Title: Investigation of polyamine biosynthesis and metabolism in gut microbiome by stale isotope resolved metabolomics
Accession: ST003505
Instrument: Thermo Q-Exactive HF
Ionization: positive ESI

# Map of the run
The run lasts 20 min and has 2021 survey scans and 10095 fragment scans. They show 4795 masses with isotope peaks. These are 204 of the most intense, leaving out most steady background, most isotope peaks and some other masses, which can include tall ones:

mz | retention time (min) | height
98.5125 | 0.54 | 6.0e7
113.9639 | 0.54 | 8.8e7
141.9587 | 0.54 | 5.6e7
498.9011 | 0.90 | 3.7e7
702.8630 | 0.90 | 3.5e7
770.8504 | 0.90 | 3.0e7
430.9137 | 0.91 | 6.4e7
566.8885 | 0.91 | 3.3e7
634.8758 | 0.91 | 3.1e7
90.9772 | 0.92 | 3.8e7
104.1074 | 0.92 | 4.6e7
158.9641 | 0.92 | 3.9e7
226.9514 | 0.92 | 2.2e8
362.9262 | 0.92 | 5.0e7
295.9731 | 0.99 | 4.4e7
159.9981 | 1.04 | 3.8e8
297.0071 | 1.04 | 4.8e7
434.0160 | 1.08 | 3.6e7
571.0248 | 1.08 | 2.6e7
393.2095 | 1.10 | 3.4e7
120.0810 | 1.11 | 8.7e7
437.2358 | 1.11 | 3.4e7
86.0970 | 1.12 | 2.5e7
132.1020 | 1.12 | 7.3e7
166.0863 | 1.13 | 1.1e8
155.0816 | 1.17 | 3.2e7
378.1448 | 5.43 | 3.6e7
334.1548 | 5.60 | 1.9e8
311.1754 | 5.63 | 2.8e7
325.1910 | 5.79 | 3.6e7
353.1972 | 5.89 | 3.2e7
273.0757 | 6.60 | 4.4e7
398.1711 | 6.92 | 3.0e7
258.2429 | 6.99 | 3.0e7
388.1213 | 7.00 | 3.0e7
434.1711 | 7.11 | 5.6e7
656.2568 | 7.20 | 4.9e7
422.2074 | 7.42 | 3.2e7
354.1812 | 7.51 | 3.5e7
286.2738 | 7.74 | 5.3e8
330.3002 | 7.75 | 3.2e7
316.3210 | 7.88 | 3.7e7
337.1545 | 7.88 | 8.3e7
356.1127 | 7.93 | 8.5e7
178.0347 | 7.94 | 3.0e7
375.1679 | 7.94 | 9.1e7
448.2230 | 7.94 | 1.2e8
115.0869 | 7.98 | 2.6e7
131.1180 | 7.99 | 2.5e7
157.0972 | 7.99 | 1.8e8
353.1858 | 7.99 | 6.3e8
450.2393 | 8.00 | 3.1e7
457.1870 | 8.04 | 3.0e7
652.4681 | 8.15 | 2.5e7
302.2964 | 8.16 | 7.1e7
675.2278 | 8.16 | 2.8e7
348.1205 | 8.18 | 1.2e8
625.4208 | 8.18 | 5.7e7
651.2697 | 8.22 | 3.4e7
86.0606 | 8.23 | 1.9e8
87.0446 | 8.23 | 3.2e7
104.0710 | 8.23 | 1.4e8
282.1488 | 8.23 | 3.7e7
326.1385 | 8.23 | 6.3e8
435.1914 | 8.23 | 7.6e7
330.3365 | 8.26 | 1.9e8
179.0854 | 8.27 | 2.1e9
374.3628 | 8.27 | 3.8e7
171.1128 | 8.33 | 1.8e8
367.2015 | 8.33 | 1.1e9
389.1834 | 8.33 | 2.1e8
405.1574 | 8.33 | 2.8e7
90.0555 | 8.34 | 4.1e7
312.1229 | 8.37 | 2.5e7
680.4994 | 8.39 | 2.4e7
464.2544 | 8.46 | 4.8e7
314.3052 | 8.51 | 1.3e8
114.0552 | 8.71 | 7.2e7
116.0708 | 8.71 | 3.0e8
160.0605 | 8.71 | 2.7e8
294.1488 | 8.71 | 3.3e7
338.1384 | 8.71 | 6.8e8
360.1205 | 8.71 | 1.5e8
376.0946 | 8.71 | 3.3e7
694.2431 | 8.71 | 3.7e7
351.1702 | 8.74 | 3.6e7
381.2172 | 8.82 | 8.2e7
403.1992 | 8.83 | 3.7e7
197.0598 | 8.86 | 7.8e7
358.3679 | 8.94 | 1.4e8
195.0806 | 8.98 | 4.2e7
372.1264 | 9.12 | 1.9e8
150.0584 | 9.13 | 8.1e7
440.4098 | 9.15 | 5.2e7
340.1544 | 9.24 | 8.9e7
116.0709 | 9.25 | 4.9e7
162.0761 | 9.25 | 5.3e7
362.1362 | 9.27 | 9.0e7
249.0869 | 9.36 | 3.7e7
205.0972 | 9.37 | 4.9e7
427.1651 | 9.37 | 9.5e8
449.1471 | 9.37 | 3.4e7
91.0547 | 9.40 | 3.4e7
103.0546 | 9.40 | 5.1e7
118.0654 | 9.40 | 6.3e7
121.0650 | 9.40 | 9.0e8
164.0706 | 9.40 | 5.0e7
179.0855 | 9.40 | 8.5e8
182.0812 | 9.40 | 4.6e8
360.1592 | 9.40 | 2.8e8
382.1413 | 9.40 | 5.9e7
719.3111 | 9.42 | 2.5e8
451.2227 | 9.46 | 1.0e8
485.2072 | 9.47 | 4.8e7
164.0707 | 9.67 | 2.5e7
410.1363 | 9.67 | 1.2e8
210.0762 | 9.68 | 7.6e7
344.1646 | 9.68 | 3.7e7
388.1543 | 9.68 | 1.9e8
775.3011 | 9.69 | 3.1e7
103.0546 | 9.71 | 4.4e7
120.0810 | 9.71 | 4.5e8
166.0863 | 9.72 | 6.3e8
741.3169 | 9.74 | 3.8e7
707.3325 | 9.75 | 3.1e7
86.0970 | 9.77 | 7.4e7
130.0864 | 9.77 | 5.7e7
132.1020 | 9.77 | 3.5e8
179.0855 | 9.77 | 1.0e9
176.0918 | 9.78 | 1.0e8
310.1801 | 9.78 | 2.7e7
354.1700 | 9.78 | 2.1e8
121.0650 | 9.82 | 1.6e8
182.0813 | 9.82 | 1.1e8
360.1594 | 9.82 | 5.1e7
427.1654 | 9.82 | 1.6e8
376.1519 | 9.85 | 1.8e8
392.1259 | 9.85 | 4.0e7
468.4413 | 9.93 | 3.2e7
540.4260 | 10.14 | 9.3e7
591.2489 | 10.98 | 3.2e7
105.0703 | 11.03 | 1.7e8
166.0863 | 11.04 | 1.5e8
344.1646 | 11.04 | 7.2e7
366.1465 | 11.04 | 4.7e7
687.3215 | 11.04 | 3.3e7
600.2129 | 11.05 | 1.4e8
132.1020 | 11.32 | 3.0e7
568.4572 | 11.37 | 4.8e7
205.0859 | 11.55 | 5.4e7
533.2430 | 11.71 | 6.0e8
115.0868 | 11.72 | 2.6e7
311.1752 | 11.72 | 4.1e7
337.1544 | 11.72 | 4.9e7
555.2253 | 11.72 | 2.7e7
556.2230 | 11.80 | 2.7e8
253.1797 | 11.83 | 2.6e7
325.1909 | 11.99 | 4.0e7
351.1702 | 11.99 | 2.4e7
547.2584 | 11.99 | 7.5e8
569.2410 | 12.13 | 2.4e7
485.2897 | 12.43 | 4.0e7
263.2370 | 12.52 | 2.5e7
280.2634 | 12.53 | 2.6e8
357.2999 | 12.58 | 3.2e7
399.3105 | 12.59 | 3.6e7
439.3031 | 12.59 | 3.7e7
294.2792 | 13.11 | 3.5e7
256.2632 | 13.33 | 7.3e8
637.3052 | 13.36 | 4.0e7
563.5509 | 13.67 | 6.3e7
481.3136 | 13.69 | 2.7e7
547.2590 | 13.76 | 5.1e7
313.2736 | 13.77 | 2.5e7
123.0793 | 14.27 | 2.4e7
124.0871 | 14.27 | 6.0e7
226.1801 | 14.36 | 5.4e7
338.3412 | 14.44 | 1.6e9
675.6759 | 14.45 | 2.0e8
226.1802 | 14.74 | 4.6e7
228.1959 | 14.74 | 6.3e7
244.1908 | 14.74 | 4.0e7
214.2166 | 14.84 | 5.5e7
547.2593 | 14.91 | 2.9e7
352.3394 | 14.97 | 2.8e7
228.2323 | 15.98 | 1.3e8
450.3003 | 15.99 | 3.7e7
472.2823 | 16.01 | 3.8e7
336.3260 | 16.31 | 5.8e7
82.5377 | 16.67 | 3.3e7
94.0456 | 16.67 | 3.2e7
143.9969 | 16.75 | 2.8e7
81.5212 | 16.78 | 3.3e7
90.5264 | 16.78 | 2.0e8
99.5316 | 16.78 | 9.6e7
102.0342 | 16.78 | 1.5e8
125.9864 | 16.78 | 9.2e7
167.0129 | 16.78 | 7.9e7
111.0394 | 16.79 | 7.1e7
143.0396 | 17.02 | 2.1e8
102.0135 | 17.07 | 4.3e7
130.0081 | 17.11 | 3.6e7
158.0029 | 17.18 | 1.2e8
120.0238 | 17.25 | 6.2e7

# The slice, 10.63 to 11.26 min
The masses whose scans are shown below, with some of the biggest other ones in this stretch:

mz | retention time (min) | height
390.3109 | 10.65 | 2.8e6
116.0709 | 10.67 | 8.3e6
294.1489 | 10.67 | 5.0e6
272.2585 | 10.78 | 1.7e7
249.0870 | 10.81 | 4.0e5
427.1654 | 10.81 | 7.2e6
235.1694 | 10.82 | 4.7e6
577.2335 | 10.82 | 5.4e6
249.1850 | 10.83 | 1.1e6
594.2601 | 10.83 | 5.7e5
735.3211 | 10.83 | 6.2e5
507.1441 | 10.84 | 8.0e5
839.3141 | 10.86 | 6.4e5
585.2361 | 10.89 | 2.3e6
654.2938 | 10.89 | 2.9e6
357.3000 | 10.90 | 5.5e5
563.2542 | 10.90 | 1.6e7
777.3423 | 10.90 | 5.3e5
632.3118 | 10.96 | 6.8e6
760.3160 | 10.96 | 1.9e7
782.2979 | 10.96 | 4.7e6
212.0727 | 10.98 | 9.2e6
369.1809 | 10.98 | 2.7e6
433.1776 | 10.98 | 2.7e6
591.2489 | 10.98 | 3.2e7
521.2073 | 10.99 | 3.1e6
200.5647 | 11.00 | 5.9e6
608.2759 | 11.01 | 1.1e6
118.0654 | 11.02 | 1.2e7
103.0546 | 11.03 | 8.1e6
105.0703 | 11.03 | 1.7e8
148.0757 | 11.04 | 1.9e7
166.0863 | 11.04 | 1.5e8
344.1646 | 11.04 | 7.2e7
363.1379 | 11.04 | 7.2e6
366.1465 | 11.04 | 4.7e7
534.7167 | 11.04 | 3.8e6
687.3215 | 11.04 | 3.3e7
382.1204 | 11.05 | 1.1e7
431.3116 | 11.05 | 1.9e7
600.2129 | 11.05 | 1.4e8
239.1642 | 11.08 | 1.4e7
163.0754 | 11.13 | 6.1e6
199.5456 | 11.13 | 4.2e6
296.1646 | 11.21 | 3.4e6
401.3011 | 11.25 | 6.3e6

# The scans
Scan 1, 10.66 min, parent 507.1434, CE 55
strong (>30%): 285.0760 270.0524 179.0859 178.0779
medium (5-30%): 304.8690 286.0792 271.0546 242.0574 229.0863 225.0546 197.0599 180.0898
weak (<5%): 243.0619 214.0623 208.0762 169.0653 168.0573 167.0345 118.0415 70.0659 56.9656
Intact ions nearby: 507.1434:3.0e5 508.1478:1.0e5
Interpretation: Formula candidates: C23H27N2O9S+, score 0.42.

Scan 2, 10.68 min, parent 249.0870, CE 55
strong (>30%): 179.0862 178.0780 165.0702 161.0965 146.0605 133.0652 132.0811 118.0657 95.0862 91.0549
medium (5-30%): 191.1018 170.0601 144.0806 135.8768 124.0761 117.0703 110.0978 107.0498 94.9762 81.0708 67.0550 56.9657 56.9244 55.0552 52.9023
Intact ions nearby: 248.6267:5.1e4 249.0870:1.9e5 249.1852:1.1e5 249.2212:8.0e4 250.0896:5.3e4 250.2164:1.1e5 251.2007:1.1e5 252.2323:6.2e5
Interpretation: Ion formula probably C12H13N2O4+. This spectrum alone may not be enough to confirm it. (p = 0.72) The spectrum may be mixed.
Chance of each structure for C12H12N2O4 [M+H]+:
24% 3-(2-amino-2-carboxyethyl)indole-1-carboxylic acid, NC(Cc1cn(C(=O)O)c2ccccc12)C(=O)O
21% 2-(carboxyamino)-3-(1H-indol-3-yl)propanoic acid, O=C(O)NC(Cc1c[nH]c2ccccc12)C(=O)O
55% something else
Peaks:
55.0552 C4H7+
67.0550 C5H7+
81.0708 C6H9+
91.0549 C7H7+
107.0498 C7H7O+
117.0703 C9H9+
118.0657 C8H8N+
124.0761 C7H10NO+
132.0811 C9H10N+
133.0652 C9H9O+
144.0806 C10H10N+
146.0605 C9H8NO+
161.0965 C11H13O+ loss of CN2O3
170.0601 C11H8NO+ loss of CH5NO3

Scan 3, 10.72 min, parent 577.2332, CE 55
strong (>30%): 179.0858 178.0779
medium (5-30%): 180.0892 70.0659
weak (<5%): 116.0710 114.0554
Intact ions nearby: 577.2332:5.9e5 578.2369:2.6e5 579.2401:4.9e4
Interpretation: Tentatively 2,5-bis(9H-fluoren-9-ylmethoxycarbonylamino)pentanoic acid, O=C(NCCCC(NC(=O)OCC1c2ccccc2-c2ccccc21)C(=O)O)OCC1c2ccccc2-c2ccccc21 (C35H32N2O6, [M+H]+). (p = 0.68). Class: Fluorenes.
Chance of each structure for C35H32N2O6 [M+H]+:
68% 2,5-bis(9H-fluoren-9-ylmethoxycarbonylamino)pentanoic acid, O=C(NCCCC(NC(=O)OCC1c2ccccc2-c2ccccc21)C(=O)O)OCC1c2ccccc2-c2ccccc21
3% NCCCC(C(=O)O)N(C(=O)OCC1c2ccccc2-c2ccccc21)C(=O)OCC1c2ccccc2-c2ccccc21
29% something else
Peaks:
70.0659 C4H8N+
178.0779 C14H10+•
179.0858 C14H11+

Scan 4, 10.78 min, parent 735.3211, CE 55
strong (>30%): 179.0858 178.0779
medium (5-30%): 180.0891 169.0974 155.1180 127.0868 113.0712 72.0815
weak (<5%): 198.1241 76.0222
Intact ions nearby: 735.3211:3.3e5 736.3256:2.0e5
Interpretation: By mass alone: 127.0868 C6H11N2O+, 113.0712 C5H9N2O+, 72.0815 C4H10N+.

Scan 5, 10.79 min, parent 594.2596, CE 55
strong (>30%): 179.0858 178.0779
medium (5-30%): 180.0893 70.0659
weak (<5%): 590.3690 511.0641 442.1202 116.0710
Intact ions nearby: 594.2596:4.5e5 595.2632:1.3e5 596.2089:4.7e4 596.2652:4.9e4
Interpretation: Elutes with scan 3, and together they fit one molecule, C35H32N2O6, as [M+H]+ there and [M+NH4]+ here. The ion is then C35H36N3O6+.
Peaks:
70.0659 C4H8N+
178.0779 C14H10+•
179.0858 C14H11+

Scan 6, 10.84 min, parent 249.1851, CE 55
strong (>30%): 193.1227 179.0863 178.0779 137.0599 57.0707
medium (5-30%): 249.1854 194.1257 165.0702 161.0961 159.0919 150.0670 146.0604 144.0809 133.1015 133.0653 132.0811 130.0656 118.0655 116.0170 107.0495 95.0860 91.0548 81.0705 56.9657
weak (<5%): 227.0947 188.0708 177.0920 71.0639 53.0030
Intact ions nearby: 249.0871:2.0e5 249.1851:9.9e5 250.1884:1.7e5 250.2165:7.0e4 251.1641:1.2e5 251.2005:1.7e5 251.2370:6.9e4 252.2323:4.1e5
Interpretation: Ion formula C16H25O2+; adduct and structure open. (p = 0.98).
Peaks:
53.0030 C3HO+
57.0707 C4H9+
81.0705 C6H9+
91.0548 C7H7+
95.0860 C7H11+
107.0495 C7H7O+
133.0653 C9H9O+
133.1015 C10H13+
137.0599 C8H9O2+
161.0961 C11H13O+ loss of C5H12O
177.0920 C11H13O2+ loss of C5H12
193.1227 C12H17O2+ loss of C4H8
249.1854 C16H25O2+ (precursor)

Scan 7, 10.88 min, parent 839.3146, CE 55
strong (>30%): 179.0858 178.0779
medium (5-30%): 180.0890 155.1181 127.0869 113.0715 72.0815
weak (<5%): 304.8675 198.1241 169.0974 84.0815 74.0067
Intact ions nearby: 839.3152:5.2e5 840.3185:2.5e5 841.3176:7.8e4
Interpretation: By mass alone: 127.0869 C6H11N2O+, 113.0715 C5H9N2O+, 72.0815 C4H10N+.

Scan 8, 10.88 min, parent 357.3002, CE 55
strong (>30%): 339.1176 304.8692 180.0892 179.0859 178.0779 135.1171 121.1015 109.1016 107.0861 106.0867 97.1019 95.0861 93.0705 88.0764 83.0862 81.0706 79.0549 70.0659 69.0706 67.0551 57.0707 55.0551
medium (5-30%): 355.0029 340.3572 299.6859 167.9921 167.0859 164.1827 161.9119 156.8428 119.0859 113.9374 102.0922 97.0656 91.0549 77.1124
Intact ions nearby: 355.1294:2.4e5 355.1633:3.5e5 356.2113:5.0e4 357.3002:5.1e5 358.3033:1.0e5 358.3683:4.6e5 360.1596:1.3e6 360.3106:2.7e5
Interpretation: By mass alone: 135.1171 C10H15+, 121.1015 C9H13+, 119.0859 C9H11+, 109.1016 C8H13+, 107.0861 C8H11+, 106.0867 C4H12NO2+, 102.0922 C5H12NO+, 97.1019 C7H13+, 97.0656 C6H9O+, 95.0861 C7H11+, 93.0705 C7H9+, 91.0549 C7H7+, 88.0764 C4H10NO+, 83.0862 C6H11+, 81.0706 C6H9+, 79.0549 C6H7+, 70.0659 C4H8N+, 69.0706 C5H9+. Commonly read as 91.0549 (benzyl or tropylium), 70.0659 (proline immonium), though other structures fit.

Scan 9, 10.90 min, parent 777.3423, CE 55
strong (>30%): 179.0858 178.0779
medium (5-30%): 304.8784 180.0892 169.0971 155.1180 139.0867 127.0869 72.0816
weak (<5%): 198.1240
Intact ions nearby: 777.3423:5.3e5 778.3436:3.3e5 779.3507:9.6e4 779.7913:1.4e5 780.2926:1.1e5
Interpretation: By mass alone: 127.0869 C6H11N2O+, 72.0816 C4H10N+.

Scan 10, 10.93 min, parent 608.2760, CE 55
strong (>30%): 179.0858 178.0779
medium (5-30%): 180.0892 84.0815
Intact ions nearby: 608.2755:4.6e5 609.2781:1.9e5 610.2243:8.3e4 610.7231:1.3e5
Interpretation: Tentatively Fmoc-Lys(Fmoc)-OH, O=C(NCCCCC(NC(=O)OCC1c2ccccc2-c2ccccc21)C(=O)O)OCC1c2ccccc2-c2ccccc21 (C36H34N2O6, [M+NH4]+). (p = 0.67). Class: Fluorenes.
Chance of each structure for C36H34N2O6 [M+NH4]+:
67% Fmoc-Lys(Fmoc)-OH, O=C(NCCCCC(NC(=O)OCC1c2ccccc2-c2ccccc21)C(=O)O)OCC1c2ccccc2-c2ccccc21
3% CC(CCCNC(=O)OCC1c2ccccc2-c2ccccc21)(NC(=O)OCC1c2ccccc2-c2ccccc21)C(=O)O
3% NC(CCCCN(C(=O)OCC1c2ccccc2-c2ccccc21)C(=O)OCC1c2ccccc2-c2ccccc21)C(=O)O
27% something else
Peaks:
84.0815 C5H10N+
178.0779 C14H10+•
179.0858 C14H11+

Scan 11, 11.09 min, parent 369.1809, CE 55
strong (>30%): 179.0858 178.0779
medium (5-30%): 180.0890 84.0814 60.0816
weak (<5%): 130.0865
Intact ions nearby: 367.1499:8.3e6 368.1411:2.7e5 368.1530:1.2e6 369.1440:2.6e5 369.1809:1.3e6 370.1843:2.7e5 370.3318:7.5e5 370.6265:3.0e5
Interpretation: Ion C21H25N2O4+, likely [M+H]+ of C21H24N2O4; structure open. (p = 0.72). Class: Fluorenes.
Peaks:
60.0816 C3H10N+
84.0814 C5H10N+
178.0779 C14H10+•
179.0858 C14H11+

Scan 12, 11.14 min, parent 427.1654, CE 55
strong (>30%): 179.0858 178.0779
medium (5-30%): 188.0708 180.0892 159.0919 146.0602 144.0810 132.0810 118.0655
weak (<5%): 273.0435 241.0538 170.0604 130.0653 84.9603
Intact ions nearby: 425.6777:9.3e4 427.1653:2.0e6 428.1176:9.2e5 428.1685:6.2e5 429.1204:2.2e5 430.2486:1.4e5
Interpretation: C26H22N2O4, seen as [M+H]+; assigned to O=C(NC(Cc1c[nH]c2ccccc12)C(=O)O)OCC1c2ccccc2-c2ccccc21. (p = 0.90). Class: Fluorenes.
Chance of each structure for C26H22N2O4 [M+H]+:
90% O=C(NC(Cc1c[nH]c2ccccc12)C(=O)O)OCC1c2ccccc2-c2ccccc21
10% something else
Peaks:
118.0655 C8H8N+ (*c1c[nH]c2ccccc12)
132.0810 C9H10N+ (*Cc1c[nH]c2ccccc12)
144.0810 C10H10N+
146.0602 C9H8NO+
159.0919 C10H11N2+ tryptophan immonium
178.0779 C14H10+•
179.0858 C14H11+ (*CC1c2ccccc2-c2ccccc21)
188.0708 C11H10NO2+ (*C(Cc1c[nH]c2ccccc12)C(=O)O)

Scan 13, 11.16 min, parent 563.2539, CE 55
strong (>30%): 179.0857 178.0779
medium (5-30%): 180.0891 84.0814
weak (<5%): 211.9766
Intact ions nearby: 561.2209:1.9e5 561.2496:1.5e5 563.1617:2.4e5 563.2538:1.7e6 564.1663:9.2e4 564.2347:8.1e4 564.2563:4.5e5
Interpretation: Ion formula probably C35H35N2O5+. (p = 0.77).
Peaks:
84.0814 C5H10N+
178.0779 C14H10+•
179.0857 C14H11+

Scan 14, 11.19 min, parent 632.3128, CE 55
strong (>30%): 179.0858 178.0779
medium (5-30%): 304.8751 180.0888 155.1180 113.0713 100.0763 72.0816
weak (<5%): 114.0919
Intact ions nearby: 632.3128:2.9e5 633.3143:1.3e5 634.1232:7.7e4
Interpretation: By mass alone: 113.0713 C5H9N2O+, 100.0763 C5H10NO+.

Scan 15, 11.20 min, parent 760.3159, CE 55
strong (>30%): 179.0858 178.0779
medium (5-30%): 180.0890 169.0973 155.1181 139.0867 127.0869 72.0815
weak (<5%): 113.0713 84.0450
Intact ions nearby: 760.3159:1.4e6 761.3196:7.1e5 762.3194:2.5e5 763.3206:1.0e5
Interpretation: By mass alone: 127.0869 C6H11N2O+, 72.0815 C4H10N+.

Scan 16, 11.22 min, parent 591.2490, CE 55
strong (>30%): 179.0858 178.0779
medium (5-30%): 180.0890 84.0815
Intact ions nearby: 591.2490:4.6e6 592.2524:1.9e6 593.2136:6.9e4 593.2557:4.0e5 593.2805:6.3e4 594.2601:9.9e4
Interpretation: This mass peaks at the same time as that of scan 10, and the two masses fit one molecule, C36H34N2O6, as [M+NH4]+ there and [M+H]+ here. So this ion is probably C36H35N2O6+.
Peaks:
84.0815 C5H10N+
178.0779 C14H10+•
179.0858 C14H11+

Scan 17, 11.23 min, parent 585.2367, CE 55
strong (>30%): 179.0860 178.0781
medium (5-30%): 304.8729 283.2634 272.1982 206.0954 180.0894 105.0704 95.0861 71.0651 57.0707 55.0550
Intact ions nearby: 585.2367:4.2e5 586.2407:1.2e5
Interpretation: Ion formula probably C35H34N2NaO5+. (p = 0.76). Class: Fluorenes. This ion alone may not settle the call.
Peaks:
55.0550 C4H7+
57.0707 C4H9+
95.0861 C7H11+
105.0704 C8H9+
178.0781 C14H10+•
179.0860 C14H11+
206.0954 C13H13NNa+

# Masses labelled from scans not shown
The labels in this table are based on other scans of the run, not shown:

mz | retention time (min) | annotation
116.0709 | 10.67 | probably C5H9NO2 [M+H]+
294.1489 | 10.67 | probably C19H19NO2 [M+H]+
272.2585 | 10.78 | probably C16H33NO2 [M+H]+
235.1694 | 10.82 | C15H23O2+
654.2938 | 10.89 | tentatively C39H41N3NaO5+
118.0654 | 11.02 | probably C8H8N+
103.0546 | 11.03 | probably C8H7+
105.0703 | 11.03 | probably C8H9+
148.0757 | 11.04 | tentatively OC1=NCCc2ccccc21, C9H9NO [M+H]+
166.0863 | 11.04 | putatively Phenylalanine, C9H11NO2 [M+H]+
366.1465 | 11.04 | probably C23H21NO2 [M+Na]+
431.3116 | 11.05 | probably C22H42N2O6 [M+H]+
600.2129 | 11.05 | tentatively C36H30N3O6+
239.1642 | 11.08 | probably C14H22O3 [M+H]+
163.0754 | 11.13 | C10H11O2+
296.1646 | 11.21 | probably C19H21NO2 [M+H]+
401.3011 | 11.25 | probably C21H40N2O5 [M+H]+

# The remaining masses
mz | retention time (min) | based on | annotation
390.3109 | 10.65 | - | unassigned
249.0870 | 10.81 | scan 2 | tentatively C12H13N2O4+ (the spectrum may be mixed)
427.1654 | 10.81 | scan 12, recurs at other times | O=C(NC(Cc1c[nH]c2ccccc12)C(=O)O)OCC1c2ccccc2-c2ccccc21, C26H22N2O4 [M+H]+ (perhaps background, or a peak's tail)
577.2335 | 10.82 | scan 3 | tentatively 2,5-bis(9H-fluoren-9-ylmethoxycarbonylamino)pentanoic acid, C35H32N2O6 [M+H]+
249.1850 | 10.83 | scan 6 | C16H25O2+
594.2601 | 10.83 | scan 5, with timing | probably [M+NH4]+ of the molecule that gives 577.2335 (C35H32N2O6)
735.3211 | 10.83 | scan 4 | unassigned
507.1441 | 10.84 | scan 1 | unassigned
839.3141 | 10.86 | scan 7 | unassigned
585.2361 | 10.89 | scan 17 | tentatively C35H34N2NaO5+
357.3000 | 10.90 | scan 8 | unassigned
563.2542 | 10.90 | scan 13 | tentatively C35H35N2O5+
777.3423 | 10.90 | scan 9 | unassigned
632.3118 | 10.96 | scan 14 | unassigned
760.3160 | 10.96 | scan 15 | unassigned
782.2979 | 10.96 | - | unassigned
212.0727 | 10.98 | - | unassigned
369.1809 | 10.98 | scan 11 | probably C21H24N2O4 [M+H]+
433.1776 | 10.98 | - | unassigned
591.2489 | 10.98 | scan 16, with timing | probably [M+H]+ of the molecule that gives 608.2759 (tentatively Fmoc-Lys(Fmoc)-OH)
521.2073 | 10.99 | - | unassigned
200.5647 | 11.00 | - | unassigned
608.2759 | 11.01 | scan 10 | tentatively Fmoc-Lys(Fmoc)-OH, C36H34N2O6 [M+NH4]+
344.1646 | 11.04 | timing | probably [M+H]+ of the molecule that gives 366.1465 (C23H21NO2)
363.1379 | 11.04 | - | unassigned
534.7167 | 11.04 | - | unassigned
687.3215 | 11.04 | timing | probably [2M+H]+ of the molecule that gives 366.1465 (C23H21NO2)
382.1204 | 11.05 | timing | probably [M+K]+ of the molecule that gives 366.1465 (C23H21NO2)
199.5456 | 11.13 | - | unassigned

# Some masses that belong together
- At 10.82 min, 2 masses probably come from one molecule, tentatively 2,5-bis(9H-fluoren-9-ylmethoxycarbonylamino)pentanoic acid (C35H32N2O6): 577.2335 [M+H]+ and 594.2601 [M+NH4]+.
- At 11.01 min, 2 masses probably come from one molecule, tentatively Fmoc-Lys(Fmoc)-OH (C36H34N2O6): 608.2759 [M+NH4]+ and 591.2489 [M+H]+.
- At 11.04 min, 4 masses probably come from one molecule, C23H21NO2: 366.1465 [M+Na]+, 344.1646 [M+H]+, 382.1204 [M+K]+ and 687.3215 [2M+H]+.